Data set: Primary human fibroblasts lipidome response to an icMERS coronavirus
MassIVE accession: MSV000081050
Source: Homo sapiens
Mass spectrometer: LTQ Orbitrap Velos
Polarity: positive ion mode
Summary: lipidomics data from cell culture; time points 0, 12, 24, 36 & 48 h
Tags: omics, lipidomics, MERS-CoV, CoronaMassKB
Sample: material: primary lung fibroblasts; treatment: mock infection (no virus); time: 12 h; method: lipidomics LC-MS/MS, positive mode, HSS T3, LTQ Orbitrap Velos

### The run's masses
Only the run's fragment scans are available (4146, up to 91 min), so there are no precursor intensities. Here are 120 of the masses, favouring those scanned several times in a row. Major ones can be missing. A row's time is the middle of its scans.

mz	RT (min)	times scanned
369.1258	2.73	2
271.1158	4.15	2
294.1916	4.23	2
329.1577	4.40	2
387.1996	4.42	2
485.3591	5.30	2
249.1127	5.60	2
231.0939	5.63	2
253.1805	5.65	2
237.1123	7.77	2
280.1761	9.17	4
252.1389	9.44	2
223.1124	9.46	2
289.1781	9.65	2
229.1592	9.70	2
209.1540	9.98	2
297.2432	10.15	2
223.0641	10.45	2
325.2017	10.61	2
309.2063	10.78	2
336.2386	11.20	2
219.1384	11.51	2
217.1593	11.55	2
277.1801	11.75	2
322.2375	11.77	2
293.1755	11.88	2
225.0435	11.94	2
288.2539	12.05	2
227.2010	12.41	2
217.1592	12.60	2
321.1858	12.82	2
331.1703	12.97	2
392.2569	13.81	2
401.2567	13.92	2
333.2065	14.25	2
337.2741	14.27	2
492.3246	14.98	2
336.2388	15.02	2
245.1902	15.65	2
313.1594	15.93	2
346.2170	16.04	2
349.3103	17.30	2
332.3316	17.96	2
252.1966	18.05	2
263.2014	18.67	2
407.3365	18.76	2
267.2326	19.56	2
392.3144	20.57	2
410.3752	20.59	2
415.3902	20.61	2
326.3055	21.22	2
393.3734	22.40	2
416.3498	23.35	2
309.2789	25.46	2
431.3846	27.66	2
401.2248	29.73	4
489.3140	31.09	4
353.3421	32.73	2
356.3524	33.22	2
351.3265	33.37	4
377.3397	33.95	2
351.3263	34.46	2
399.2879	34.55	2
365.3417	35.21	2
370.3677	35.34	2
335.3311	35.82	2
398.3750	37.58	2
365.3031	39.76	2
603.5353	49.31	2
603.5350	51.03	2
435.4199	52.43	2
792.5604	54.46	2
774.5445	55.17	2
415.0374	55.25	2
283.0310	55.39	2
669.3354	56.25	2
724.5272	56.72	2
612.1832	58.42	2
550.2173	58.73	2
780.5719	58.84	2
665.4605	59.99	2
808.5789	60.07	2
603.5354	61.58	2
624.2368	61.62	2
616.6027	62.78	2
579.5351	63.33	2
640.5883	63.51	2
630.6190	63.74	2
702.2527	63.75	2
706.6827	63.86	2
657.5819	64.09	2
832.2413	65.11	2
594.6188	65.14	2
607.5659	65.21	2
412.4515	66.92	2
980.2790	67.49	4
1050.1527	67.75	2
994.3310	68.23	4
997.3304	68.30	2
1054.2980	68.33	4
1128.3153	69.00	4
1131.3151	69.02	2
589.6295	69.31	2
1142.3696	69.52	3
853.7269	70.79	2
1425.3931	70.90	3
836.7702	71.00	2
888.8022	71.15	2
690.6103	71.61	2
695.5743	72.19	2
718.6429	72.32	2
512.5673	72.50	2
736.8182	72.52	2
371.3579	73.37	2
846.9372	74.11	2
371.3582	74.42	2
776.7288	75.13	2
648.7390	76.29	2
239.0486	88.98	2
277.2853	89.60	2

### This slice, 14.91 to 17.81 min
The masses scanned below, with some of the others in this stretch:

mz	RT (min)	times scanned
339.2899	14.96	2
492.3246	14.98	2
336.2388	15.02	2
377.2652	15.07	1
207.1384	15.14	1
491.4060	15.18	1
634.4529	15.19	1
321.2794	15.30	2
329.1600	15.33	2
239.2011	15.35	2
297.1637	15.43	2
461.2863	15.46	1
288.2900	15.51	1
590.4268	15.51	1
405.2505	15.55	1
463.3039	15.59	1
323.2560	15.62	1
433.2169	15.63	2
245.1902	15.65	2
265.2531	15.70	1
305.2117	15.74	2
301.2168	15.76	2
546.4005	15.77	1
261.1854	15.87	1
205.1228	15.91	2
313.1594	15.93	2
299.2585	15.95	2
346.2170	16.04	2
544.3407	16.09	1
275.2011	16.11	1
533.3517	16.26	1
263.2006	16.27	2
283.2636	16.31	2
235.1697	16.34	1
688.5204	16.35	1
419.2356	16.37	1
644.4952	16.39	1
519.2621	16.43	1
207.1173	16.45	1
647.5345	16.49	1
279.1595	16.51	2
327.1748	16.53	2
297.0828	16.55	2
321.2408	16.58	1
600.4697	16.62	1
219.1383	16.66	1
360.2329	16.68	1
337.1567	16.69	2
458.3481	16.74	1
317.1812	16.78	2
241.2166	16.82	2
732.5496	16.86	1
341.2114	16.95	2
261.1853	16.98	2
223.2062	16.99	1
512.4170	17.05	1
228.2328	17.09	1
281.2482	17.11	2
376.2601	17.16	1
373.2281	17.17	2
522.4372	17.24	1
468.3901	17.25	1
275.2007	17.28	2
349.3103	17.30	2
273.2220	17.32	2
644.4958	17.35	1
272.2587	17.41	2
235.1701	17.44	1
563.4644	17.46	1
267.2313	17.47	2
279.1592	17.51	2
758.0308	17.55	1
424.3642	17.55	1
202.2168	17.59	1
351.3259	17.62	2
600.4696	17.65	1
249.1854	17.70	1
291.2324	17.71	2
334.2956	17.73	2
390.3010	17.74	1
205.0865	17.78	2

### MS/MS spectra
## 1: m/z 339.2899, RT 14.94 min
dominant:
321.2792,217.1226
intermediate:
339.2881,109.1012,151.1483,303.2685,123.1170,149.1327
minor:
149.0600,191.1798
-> Ion formula C21H39O3+; adduct and structure open.
Annotated peaks:
  109.1012 C8H13+
  123.1170 C9H15+
  149.1327 C11H17+
  151.1483 C11H19+
  191.1798 C14H23+
  303.2685 C21H35O+
  321.2792 C21H37O2+
  339.2881 C21H39O3+ (precursor)

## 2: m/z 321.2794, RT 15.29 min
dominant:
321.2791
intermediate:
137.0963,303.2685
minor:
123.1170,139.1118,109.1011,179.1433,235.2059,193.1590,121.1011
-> Likely formula C21H36O2 ([M+H]+, ion C21H37O2+).
Annotated peaks:
  109.1011 C8H13+
  121.1011 C9H13+
  123.1170 C9H15+
  137.0963 C9H13O+
  139.1118 C9H15O+
  179.1433 C12H19O+
  193.1590 C13H21O+
  235.2059 C16H27O+
  303.2685 C21H35O+
  321.2791 C21H37O2+ (precursor)

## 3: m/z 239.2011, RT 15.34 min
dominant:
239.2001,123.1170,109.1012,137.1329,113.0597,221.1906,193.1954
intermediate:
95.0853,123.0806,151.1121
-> Likely formula C15H26O2 ([M+H]+, ion C15H27O2+).
Annotated peaks:
  95.0853 C7H11+
  109.1012 C8H13+
  113.0597 C6H9O2+
  123.0806 C8H11O+
  123.1170 C9H15+
  137.1329 C10H17+
  151.1121 C10H15O+
  193.1954 C14H25+
  221.1906 C15H25O+
  239.2001 C15H27O2+ (precursor)

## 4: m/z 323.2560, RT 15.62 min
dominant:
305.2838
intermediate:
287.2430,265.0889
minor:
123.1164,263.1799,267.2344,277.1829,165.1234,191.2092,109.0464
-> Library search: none. Formula: undetermined. Fragments with one fitting formula: 165.1234 C6H17N2O3+, 123.1164 C9H15+.

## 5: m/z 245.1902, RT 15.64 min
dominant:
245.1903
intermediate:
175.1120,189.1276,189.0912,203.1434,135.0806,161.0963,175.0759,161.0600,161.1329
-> Ion formula C17H25O+; adduct and structure open.
Annotated peaks:
  135.0806 C9H11O+
  161.0963 C11H13O+
  161.1329 C12H17+
  175.1120 C12H15O+
  189.1276 C13H17O+
  203.1434 C14H19O+
  245.1903 C17H25O+ (precursor)

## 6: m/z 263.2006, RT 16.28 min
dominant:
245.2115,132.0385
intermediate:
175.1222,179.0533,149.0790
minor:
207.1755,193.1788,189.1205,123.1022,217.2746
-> Tentative composition C17H27O2+. Much of the strong signal is not assigned to this ion.

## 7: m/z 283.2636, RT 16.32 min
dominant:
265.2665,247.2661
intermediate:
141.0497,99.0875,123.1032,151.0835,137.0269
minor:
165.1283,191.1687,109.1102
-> Tentative composition C18H35O2+. Much of the strong signal is not assigned to this ion.

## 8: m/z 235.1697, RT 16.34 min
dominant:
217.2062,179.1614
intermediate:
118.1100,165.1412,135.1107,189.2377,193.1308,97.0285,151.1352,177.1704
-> Tentative composition C15H23O2+. Much of the strong signal is not assigned to this ion.

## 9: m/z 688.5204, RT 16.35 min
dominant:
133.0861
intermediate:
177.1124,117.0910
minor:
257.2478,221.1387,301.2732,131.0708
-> [M+NH4]+ of C34H70O12; a weak lead is CCCCCCCCCCCCOCCOCCOCCOCCOCCOCCOCCOCCOCCOCCOCCO or something close to it. Class: Organooxygen compounds.
Annotated peaks:
  117.0910 C6H13O2+
  131.0708 C6H11O3+
  133.0861 C6H13O3+
  177.1124 C8H17O4+
  221.1387 C10H21O5+
  257.2478 C16H33O2+
  301.2732 C18H37O3+

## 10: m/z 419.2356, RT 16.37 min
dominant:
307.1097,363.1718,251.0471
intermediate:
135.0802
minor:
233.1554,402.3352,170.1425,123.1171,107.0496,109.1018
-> Likely formula C24H35O4P ([M+H]+, ion C24H36O4P+). Class: Organic phosphoric acids and derivatives.
Annotated peaks:
  107.0496 C7H7O+
  109.1018 C8H13+
  123.1171 C9H15+
  135.0802 C9H11O+
  251.0471 C12H12O4P+
  307.1097 C16H20O4P+
  363.1718 C20H28O4P+
Candidates for C24H35O4P [M+H]+, with the chance of each:
  0.11 CC(C)(C)c1ccc(OP(=O)(O)Oc2ccccc2C(C)(C)C)c(C(C)(C)C)c1
  0.05 CC(C)(C)c1ccc(OP(=O)(O)Oc2ccc(C(C)(C)C)cc2C(C)(C)C)cc1 (in silico)
  0.84 not listed

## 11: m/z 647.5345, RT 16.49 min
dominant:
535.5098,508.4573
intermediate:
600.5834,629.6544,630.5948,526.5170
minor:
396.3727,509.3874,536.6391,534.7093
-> Likely inorganic or metal-containing ion. This scan alone may not settle the call.

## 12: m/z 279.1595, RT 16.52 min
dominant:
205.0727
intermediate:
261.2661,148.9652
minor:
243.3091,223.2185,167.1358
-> Ion formula C16H23O4+; adduct and structure open. This scan alone may not settle the call. Much of the strong signal is not assigned to this ion.

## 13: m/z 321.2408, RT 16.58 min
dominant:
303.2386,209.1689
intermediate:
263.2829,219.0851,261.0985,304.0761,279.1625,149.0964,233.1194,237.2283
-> Tentative composition C18H34NaO3+. Another ion of the same compound would help confirm this. Much of the strong signal is not assigned to this ion.

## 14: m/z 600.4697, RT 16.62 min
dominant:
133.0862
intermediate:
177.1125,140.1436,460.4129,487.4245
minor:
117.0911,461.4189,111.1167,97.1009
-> [M+NH4]+ of C30H62O10; a weak lead is Polidocanol, CCCCCCCCCCCCOCCOCCOCCOCCOCCOCCOCCOCCOCCO or something close to it. Class: Organooxygen compounds.
Annotated peaks:
  97.1009 C7H13+
  111.1167 C8H15+
  117.0911 C6H13O2+
  133.0862 C6H13O3+
  177.1125 C8H17O4+

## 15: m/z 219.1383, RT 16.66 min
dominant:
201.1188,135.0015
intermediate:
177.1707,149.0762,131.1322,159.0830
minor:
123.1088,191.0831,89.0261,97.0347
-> Ion formula C14H19O2+; adduct and structure open. This scan alone may not settle the call. Much of the strong signal is not assigned to this ion.

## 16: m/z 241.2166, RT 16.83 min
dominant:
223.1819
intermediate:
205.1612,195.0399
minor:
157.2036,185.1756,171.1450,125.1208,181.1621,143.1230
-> Tentative composition C15H29O2+. Much of the strong signal is not assigned to this ion.

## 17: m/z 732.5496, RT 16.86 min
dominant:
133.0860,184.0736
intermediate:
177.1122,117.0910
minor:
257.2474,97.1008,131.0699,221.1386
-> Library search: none. Formula: undetermined. Fragments with one fitting formula: 133.0860 C6H13O3+, 117.0910 C6H13O2+, 97.1008 C7H13+.

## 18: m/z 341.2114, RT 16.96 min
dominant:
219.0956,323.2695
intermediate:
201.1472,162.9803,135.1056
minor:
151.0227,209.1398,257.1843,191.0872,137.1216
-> Ion formula C22H29O3+; adduct and structure open. This scan alone may not settle the call. Much of the strong signal is not assigned to this ion.

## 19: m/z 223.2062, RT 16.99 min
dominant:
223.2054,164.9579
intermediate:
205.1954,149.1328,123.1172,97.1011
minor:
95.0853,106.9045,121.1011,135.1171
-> Likely formula C15H26O ([M+H]+, ion C15H27O+).

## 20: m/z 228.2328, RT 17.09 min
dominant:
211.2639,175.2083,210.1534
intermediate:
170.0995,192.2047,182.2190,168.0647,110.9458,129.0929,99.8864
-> Tentative composition C14H30NO+. This scan alone may not settle the call. Much of the strong signal is not assigned to this ion.

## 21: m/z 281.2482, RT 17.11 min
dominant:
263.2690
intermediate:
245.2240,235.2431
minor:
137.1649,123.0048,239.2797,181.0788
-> Ion formula C18H33O2+; adduct and structure open. This scan alone may not settle the call. Much of the strong signal is not assigned to this ion.

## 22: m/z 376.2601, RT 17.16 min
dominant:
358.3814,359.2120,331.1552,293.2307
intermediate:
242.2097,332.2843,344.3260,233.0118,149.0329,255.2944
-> Tentative composition C21H34N3O3+. This scan alone may not settle the call. Much of the strong signal is not assigned to this ion.

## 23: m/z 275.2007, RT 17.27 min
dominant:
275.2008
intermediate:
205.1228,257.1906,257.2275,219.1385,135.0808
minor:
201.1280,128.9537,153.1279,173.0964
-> Likely formula C18H26O2 ([M+H]+, ion C18H27O2+).
Annotated peaks:
  135.0808 C9H11O+
  153.1279 C10H17O+
  173.0964 C12H13O+
  201.1280 C14H17O+
  205.1228 C13H17O2+
  219.1385 C14H19O2+
  257.1906 C18H25O+
  275.2008 C18H27O2+ (precursor)

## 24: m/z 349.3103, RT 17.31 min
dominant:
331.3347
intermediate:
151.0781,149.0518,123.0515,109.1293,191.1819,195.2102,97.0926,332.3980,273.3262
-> Ion formula C23H41O2+; adduct and structure open. This scan alone may not settle the call. Much of the strong signal is not assigned to this ion.

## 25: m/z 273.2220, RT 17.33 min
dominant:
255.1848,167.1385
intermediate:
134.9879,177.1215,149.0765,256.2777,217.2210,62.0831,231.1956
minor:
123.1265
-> Ion formula C19H29O+; adduct and structure open. This scan alone may not settle the call. Much of the strong signal is not assigned to this ion.

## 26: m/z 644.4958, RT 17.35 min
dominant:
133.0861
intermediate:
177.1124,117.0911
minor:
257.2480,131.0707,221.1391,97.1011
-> [M+NH4]+ of C32H66O11; a weak lead is CCCCCCCCCCCCOCCOCCOCCOCCOCCOCCOCCOCCOCCOCCO or something close to it. Class: Organooxygen compounds.
Annotated peaks:
  97.1011 C7H13+
  117.0911 C6H13O2+
  131.0707 C6H11O3+
  133.0861 C6H13O3+
  177.1124 C8H17O4+
  221.1391 C10H21O5+
  257.2480 C16H33O2+

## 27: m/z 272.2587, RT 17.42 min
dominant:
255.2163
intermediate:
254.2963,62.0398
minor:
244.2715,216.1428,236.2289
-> Ion formula C16H34NO2+; adduct and structure open. Much of the strong signal is not assigned to this ion.

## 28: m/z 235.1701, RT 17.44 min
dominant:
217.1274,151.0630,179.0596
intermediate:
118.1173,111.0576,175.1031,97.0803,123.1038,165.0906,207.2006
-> Tentative composition C15H23O2+. This scan alone may not settle the call. Much of the strong signal is not assigned to this ion.

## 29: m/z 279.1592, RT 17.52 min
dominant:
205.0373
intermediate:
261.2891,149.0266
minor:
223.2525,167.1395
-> Ion formula C16H23O4+; adduct and structure open. This scan alone may not settle the call. Much of the strong signal is not assigned to this ion.

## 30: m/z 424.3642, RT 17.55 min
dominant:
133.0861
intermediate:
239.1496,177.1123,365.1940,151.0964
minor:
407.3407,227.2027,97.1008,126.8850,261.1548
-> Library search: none. Formula: undetermined. Fragments with one fitting formula: 133.0861 C6H13O3+, 97.1008 C7H13+.

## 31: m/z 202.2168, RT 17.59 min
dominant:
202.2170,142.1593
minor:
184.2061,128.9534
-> Likely formula C12H27NO ([M+H]+, ion C12H28NO+).
Annotated peaks:
  142.1593 C9H20N+
  184.2061 C12H26N+
  202.2170 C12H28NO+ (precursor)

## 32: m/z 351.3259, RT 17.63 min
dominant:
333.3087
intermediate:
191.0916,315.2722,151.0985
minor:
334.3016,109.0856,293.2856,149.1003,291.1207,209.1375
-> Tentative composition C23H43O2+. This scan alone may not settle the call. Much of the strong signal is not assigned to this ion.

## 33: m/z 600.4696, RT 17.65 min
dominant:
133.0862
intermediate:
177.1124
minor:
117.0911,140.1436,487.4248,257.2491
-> [M+NH4]+ of C30H62O10; probably Polidocanol, CCCCCCCCCCCCOCCOCCOCCOCCOCCOCCOCCOCCOCCO or a near isomer. Class: Organooxygen compounds.
Annotated peaks:
  117.0911 C6H13O2+
  133.0862 C6H13O3+
  177.1124 C8H17O4+
  257.2491 C16H33O2+

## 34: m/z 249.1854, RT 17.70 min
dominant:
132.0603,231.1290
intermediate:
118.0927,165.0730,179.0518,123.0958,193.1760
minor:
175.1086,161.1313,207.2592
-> Ion formula C16H25O2+; adduct and structure open. This scan alone may not settle the call. Much of the strong signal is not assigned to this ion.

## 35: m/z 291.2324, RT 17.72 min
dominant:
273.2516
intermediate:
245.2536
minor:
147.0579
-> Ion formula C19H31O2+; adduct and structure open. This scan alone may not settle the call. Much of the strong signal is not assigned to this ion.

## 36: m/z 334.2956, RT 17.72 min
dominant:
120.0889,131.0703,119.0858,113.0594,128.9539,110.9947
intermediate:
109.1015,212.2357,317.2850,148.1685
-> Tentative composition C18H40NO4+. This scan alone may not settle the call.

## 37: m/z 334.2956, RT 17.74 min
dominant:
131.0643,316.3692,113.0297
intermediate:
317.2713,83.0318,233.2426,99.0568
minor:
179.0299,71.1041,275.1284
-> Tentative composition C18H40NO4+. This scan alone may not settle the call. Much of the strong signal is not assigned to this ion.

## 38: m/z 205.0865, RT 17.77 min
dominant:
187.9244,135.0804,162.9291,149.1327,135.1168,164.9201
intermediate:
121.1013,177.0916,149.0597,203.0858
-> Tentative composition C12H13O3+. The call may need more than this one scan.

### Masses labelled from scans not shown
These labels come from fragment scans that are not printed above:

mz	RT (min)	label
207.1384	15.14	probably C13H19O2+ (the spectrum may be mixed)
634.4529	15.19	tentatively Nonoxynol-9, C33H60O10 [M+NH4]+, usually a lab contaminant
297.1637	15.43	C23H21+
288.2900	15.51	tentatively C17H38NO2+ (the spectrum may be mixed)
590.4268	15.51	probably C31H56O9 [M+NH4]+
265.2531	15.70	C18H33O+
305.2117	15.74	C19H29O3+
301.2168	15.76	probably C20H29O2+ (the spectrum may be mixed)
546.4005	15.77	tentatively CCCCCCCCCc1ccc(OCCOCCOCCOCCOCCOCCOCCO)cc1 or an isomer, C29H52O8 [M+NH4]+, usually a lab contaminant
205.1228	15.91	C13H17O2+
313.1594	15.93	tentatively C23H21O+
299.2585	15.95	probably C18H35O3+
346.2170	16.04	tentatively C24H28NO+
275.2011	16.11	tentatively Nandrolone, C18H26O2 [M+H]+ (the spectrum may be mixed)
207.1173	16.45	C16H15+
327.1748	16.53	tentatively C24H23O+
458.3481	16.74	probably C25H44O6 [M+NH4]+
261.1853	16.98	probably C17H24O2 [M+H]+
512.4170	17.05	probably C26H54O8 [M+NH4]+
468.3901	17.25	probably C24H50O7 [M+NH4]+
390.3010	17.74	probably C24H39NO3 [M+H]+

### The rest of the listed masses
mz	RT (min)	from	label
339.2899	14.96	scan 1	C21H39O3+
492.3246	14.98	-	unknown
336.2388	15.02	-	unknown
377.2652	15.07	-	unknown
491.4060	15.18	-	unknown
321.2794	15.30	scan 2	probably C21H36O2 [M+H]+
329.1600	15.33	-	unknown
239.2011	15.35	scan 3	probably C15H26O2 [M+H]+
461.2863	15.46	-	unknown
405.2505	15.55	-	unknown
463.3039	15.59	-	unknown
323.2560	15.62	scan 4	unknown
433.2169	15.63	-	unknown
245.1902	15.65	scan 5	C17H25O+
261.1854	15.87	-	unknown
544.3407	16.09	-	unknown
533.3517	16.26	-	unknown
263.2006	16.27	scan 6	tentatively C17H27O2+ (the spectrum may be mixed)
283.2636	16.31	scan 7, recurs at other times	tentatively C18H35O2+ (the spectrum may be mixed) (perhaps background, or a peak's tail)
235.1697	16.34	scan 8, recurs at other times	tentatively C15H23O2+ (the spectrum may be mixed) (perhaps background, or a peak's tail)
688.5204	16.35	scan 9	tentatively CCCCCCCCCCCCOCCOCCOCCOCCOCCOCCOCCOCCOCCOCCOCCO or an isomer, C34H70O12 [M+NH4]+, usually a lab contaminant
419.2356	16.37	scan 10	probably C24H35O4P [M+H]+
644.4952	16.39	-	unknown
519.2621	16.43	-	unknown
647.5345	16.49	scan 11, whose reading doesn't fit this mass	unknown
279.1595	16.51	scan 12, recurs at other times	probably C16H23O4+ (the spectrum may be mixed) (perhaps background, or a peak's tail)
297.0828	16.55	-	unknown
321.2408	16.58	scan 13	tentatively C18H34NaO3+ (the spectrum may be mixed)
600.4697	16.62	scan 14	tentatively Polidocanol or an isomer, C30H62O10 [M+NH4]+, usually a lab contaminant
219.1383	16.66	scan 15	probably C14H19O2+ (the spectrum may be mixed)
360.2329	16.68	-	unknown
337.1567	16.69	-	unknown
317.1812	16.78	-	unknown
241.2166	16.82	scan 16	tentatively C15H29O2+ (the spectrum may be mixed)
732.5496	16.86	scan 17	unknown
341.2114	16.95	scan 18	probably C22H29O3+ (the spectrum may be mixed)
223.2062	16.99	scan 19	probably C15H26O [M+H]+
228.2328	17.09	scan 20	tentatively C14H30NO+ (the spectrum may be mixed)
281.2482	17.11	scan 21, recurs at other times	probably C18H33O2+ (the spectrum may be mixed) (perhaps background, or a peak's tail)
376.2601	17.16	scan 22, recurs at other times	tentatively C21H34N3O3+ (the spectrum may be mixed) (perhaps background, or a peak's tail)
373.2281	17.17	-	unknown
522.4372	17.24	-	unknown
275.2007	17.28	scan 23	probably C18H26O2 [M+H]+
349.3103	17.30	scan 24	probably C23H41O2+ (the spectrum may be mixed)
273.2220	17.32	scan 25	probably C19H29O+ (the spectrum may be mixed)
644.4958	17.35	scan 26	tentatively CCCCCCCCCCCCOCCOCCOCCOCCOCCOCCOCCOCCOCCOCCO or an isomer, C32H66O11 [M+NH4]+, usually a lab contaminant
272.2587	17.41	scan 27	probably C16H34NO2+ (the spectrum may be mixed)
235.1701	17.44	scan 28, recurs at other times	tentatively C15H23O2+ (the spectrum may be mixed) (perhaps background, or a peak's tail)
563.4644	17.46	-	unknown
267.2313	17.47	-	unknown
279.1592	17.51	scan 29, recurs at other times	probably C16H23O4+ (the spectrum may be mixed) (perhaps background, or a peak's tail)
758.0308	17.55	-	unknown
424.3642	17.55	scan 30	unknown
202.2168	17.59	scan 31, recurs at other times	probably C12H27NO [M+H]+ (perhaps background, or a peak's tail)
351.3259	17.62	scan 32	tentatively C23H43O2+ (the spectrum may be mixed)
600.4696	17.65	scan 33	likely Polidocanol or an isomer, C30H62O10 [M+NH4]+, usually a lab contaminant
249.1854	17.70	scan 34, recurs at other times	probably C16H25O2+ (the spectrum may be mixed) (perhaps background, or a peak's tail)
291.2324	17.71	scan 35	probably C19H31O2+ (the spectrum may be mixed)
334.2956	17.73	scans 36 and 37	tentatively C18H40NO4+
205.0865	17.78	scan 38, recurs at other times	tentatively C12H13O3+ (perhaps background, or a peak's tail)